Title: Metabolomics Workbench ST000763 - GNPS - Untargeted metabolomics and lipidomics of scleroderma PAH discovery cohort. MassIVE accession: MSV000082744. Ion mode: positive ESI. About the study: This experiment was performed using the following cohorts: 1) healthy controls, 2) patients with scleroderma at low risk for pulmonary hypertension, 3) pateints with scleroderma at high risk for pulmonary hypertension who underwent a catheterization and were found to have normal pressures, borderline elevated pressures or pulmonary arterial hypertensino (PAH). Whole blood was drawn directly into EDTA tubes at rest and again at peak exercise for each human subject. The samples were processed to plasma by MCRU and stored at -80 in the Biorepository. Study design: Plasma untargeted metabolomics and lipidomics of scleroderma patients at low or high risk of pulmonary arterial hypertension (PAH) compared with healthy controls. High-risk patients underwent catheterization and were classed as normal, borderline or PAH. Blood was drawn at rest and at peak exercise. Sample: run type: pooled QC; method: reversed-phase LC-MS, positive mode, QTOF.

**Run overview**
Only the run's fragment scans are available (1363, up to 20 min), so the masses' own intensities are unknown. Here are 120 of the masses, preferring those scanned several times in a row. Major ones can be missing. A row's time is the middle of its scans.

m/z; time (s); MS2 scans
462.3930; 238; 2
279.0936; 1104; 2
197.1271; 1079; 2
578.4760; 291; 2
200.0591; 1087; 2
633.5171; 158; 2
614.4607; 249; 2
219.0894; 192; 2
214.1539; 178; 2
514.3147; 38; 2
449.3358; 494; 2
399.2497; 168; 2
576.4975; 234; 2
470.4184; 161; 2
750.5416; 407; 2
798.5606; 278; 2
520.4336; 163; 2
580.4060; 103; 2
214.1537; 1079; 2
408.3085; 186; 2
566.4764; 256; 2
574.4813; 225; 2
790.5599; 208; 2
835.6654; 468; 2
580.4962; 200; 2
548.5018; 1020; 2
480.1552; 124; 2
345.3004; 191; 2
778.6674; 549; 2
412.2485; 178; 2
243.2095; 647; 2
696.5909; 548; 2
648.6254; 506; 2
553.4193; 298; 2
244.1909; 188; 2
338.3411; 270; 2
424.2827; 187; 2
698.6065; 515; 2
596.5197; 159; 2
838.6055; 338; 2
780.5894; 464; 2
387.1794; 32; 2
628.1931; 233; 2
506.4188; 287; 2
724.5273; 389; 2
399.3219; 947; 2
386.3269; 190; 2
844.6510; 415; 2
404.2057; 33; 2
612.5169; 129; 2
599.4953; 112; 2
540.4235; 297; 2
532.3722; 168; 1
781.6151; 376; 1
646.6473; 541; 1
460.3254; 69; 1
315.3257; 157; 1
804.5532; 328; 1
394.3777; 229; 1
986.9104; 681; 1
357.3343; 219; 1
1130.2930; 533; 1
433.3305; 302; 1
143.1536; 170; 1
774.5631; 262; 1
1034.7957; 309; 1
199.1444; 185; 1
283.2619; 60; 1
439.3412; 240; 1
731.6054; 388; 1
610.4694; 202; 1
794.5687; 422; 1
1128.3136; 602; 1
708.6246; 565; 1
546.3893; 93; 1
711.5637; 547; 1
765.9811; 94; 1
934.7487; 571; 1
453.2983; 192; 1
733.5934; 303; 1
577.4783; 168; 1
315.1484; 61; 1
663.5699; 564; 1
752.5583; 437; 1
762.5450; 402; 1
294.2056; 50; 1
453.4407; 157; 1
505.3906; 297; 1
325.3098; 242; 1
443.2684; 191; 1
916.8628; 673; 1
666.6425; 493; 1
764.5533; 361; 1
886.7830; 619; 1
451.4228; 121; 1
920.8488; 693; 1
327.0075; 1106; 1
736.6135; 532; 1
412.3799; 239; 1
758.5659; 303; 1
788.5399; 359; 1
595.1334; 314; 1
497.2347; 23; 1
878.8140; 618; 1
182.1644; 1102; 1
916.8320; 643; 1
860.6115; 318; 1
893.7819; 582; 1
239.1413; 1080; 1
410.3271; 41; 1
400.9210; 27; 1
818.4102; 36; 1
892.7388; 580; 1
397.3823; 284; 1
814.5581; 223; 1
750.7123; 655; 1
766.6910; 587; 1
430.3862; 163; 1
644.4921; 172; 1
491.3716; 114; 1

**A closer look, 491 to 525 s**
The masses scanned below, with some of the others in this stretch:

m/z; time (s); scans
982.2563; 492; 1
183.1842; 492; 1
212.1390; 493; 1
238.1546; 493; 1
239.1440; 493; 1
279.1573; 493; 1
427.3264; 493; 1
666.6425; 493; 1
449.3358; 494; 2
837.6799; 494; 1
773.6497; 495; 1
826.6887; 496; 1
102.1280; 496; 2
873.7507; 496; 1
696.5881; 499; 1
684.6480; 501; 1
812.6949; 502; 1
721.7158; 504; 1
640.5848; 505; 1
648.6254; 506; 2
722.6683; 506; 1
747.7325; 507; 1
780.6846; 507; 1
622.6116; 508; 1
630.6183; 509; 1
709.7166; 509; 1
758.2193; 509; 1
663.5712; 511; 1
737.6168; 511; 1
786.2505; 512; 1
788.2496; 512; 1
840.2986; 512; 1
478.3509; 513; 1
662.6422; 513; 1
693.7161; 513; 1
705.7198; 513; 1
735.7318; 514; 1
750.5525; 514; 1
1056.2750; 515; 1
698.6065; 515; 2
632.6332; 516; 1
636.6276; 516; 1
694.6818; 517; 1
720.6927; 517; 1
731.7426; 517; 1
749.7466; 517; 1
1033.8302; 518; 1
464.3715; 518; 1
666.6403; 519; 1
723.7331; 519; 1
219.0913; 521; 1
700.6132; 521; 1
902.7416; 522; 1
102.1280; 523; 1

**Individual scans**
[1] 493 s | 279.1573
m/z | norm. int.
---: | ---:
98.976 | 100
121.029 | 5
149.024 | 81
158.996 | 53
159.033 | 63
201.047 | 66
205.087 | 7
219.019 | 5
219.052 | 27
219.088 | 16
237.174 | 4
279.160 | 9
Likely calcium adduct ion: CaC10H27N2O4+. Confidence 0.73.

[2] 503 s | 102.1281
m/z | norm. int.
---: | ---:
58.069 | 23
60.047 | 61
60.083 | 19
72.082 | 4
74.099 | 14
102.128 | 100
Best ion formula, uncertain: C6H16N+. Some main peaks are unassigned, so the spectrum may be mixed.

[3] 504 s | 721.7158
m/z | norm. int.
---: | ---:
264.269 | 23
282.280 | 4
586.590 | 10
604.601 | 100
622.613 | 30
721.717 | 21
Tentative formulas, best first: C46H93N2O3+ 0.29. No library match.

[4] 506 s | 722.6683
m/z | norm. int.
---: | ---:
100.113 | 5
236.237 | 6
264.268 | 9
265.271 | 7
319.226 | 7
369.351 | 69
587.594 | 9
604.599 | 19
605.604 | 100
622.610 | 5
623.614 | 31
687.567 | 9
Best ion formula, uncertain: C45H88NO5+. Confidence 0.57.
Assigned peaks: m/z 100.113 C6H14N+ | m/z 236.237 C16H30N+ | m/z 264.268 C18H34N+ | m/z 319.226 C20H31O3+ | m/z 369.351 C27H45+ | m/z 604.599 C40H78NO2+ (loss of C5H10O3) | m/z 605.604 C44H77+ | m/z 622.610 C40H80NO3+ (loss of C5H8O2) | m/z 623.614 C44H79O+

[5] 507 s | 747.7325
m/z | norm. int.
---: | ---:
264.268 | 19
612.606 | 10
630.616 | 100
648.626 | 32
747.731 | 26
A weak lead: Cer 48:3;O2, C48H91NO3, [M+NH4]+. Confidence 0.64.
Assigned peaks: m/z 264.268 C18H34N+ | m/z 630.616 C42H80NO2+ (loss of C6H15NO) | m/z 648.626 C42H82NO3+ (loss of C6H13N) | m/z 747.731 C48H95N2O3+ (precursor)

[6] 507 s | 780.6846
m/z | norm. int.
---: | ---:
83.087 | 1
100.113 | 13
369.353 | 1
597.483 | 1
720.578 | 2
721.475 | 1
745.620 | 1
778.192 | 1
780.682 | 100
By mass alone: 100.113 C6H14N+, 83.087 C6H11+. No confident formula. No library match.

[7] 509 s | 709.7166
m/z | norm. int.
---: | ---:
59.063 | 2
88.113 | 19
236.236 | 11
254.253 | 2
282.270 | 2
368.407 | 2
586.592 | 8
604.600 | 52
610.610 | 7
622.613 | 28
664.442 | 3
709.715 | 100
By mass alone: 88.113 C5H14N+. Tentative formulas, best first: C45H93N2O3+ 0.21. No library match.

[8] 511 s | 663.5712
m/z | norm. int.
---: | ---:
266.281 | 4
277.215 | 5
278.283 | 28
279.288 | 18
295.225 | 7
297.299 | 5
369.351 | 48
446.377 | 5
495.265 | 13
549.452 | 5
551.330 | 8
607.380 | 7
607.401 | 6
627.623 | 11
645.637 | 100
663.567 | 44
Ion formula C45H75O3+; adduct and structure open. A better scan would help confirm this. Some main peaks are unassigned, so the spectrum may be mixed.

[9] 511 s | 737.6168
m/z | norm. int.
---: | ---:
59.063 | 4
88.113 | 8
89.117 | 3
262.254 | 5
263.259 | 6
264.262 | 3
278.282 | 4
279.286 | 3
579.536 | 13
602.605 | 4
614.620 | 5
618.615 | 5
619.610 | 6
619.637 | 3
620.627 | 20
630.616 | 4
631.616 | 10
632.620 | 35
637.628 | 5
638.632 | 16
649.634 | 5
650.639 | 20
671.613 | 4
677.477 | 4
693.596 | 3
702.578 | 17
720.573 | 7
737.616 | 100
Best ion formula, uncertain: C47H81N2O4+. Another ion of the same compound would help confirm this.

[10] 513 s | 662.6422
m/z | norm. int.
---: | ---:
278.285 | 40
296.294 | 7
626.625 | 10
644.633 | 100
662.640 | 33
A weak lead: Cer 43:2;O2, C43H83NO3, [M+H]+. Confidence 0.59.
Assigned peaks: m/z 278.285 C19H36N+ | m/z 296.294 C19H38NO+ | m/z 626.625 C43H80NO+ (loss of 2 H2O) | m/z 644.633 C43H82NO2+ (loss of H2O) | m/z 662.640 C43H84NO3+ (precursor)

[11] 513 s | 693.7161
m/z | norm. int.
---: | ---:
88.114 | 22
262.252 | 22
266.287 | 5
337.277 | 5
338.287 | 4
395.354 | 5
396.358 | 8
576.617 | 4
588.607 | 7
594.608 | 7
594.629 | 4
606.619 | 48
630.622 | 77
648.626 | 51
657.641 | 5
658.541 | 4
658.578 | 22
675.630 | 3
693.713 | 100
Likely inorganic or metal-containing ion. A better scan would help confirm this. Confidence 0.68.

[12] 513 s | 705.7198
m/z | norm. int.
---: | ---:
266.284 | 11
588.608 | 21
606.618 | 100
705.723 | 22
Tentative formulas, best first: C46H93N2O2+ 0.41. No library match.

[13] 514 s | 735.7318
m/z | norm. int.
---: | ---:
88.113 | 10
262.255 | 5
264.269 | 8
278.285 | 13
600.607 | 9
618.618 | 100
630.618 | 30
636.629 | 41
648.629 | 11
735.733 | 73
Tentative formulas, best first: C47H95N2O3+ 0.31. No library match.

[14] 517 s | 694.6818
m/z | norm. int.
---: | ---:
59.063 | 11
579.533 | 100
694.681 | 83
Likely inorganic or metal-containing ion. Confidence 0.80.

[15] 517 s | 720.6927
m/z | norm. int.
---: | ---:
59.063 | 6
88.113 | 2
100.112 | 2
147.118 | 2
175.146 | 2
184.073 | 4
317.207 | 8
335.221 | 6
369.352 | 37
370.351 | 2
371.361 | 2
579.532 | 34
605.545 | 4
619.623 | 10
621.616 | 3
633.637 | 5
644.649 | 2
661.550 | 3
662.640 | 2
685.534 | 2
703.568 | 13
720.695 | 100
By mass alone: 100.112 C6H14N+, 88.113 C5H14N+. No confident formula. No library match.

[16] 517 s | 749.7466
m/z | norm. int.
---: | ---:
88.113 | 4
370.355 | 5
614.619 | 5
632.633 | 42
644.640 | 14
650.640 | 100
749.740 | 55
Tentative formulas, best first: C48H97N2O3+ 0.08. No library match.

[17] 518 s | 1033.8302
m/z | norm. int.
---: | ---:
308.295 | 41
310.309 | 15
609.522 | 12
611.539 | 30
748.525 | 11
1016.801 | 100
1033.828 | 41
Best ion formula, uncertain: C61H114N2O8P+. Confidence 0.65.
Possible structures for C61H110NO8P [M+NH4]+ (probability): CCC=CCC=CCC=CCC=CCC=CCCCCCCCCCCCCCCCCCCCCCC(=O)OCC(O)COP(=O)(O)OCCNC(=O)CCCCCCCCCC=CCCCCCC (0.14) | CCCCC=CCCCCCCCCCCCCOCC(COP(=O)(O)OCCNC(=O)CCCCCCCCCC=CCCCCCC)OC(=O)CCCC=CCC=CCC=CCC=CCCCCC (0.12) | other (0.74)
Assigned peaks: m/z 308.295 C20H38NO+ | m/z 310.309 C20H40NO+ | m/z 748.525 C43H75NO7P+ | m/z 1016.801 C61H111NO8P+ (loss of NH3) | m/z 1033.828 C61H114N2O8P+ (precursor)

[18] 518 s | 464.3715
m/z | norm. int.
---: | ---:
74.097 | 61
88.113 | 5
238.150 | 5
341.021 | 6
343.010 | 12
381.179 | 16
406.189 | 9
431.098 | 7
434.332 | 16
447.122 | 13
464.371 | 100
Best ion formula, uncertain: C28H50NO4+. A better scan would help confirm this.

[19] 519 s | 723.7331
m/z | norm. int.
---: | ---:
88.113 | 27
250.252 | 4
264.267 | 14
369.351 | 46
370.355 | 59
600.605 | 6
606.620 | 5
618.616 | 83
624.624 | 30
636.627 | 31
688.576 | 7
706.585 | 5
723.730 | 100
Tentative formulas, best first: C46H95N2O3+ 0.27. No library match.

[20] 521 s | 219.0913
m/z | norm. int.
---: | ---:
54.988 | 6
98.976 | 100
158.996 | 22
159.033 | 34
Likely metal adduct ion. Confidence 0.71.

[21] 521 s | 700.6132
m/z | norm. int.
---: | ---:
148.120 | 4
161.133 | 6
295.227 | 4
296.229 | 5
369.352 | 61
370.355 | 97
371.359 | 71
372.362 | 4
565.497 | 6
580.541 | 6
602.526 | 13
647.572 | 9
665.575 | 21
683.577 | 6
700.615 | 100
Best ion formula, uncertain: C45H80NO4+. What was isolated is the M+2 isotope of that ion.

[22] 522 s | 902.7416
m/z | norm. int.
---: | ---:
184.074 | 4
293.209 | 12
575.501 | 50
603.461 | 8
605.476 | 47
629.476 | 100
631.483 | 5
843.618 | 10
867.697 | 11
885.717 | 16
Best ion formula, uncertain: C55H100NO8+.
Assigned peaks: m/z 575.501 C37H67O4+ | m/z 603.461 C37H63O6+ | m/z 605.476 C37H65O6+ | m/z 629.476 C39H65O6+ | m/z 885.717 C55H97O8+ (loss of NH3)

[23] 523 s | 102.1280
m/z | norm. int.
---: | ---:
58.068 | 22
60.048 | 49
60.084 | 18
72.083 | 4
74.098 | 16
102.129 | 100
Best ion formula, uncertain: C6H16N+.

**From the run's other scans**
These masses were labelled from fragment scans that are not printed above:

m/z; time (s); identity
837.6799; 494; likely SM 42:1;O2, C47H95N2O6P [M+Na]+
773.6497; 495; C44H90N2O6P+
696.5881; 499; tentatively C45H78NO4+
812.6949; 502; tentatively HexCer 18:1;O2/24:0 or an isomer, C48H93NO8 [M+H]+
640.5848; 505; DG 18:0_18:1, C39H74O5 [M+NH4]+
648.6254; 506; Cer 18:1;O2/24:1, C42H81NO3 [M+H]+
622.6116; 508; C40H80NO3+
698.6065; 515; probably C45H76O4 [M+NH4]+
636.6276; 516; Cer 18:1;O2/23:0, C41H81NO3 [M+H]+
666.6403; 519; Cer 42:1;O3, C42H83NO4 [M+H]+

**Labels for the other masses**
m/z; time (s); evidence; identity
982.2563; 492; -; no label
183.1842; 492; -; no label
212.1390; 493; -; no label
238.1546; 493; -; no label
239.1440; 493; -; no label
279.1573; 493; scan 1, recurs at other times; probably a calcium adduct ion (perhaps background, or a peak's tail)
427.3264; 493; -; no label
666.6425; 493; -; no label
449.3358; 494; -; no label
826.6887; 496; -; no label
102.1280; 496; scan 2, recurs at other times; tentatively C6H16N+ (the spectrum may be mixed) (perhaps background, or a peak's tail)
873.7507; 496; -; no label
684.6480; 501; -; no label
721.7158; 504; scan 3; no label
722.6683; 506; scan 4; tentatively C45H88NO5+
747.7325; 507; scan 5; tentatively Cer 48:3;O2, C48H91NO3 [M+NH4]+
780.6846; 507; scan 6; no label
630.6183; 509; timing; probably [M+H-H2O]+ of the molecule that gives 648.6254 (Cer 18:1;O2/24:1)
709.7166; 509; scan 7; no label
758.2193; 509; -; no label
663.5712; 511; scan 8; probably C45H75O3+ (the spectrum may be mixed)
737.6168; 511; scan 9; tentatively C47H81N2O4+
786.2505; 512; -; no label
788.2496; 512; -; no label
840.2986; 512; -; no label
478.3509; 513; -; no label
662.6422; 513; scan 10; tentatively Cer 43:2;O2, C43H83NO3 [M+H]+
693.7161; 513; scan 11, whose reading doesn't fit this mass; no label
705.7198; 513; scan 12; no label
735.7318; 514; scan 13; no label
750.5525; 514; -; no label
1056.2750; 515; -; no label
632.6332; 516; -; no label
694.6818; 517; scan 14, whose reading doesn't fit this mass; no label
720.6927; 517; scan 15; no label
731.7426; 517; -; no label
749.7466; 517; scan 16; no label
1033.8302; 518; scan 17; tentatively C61H114N2O8P+
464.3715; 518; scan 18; tentatively C28H50NO4+
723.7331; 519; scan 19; no label
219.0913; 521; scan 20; probably a metal adduct ion
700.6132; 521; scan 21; perhaps an isotope peak of C45H80NO4+
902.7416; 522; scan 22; tentatively C55H100NO8+
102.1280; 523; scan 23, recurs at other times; tentatively C6H16N+ (perhaps background, or a peak's tail)

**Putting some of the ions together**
- At 506 s, 2 masses probably come from one molecule, Cer 18:1;O2/24:1 (C42H81NO3): 648.6254 [M+H]+ and 630.6183 [M+H-H2O]+.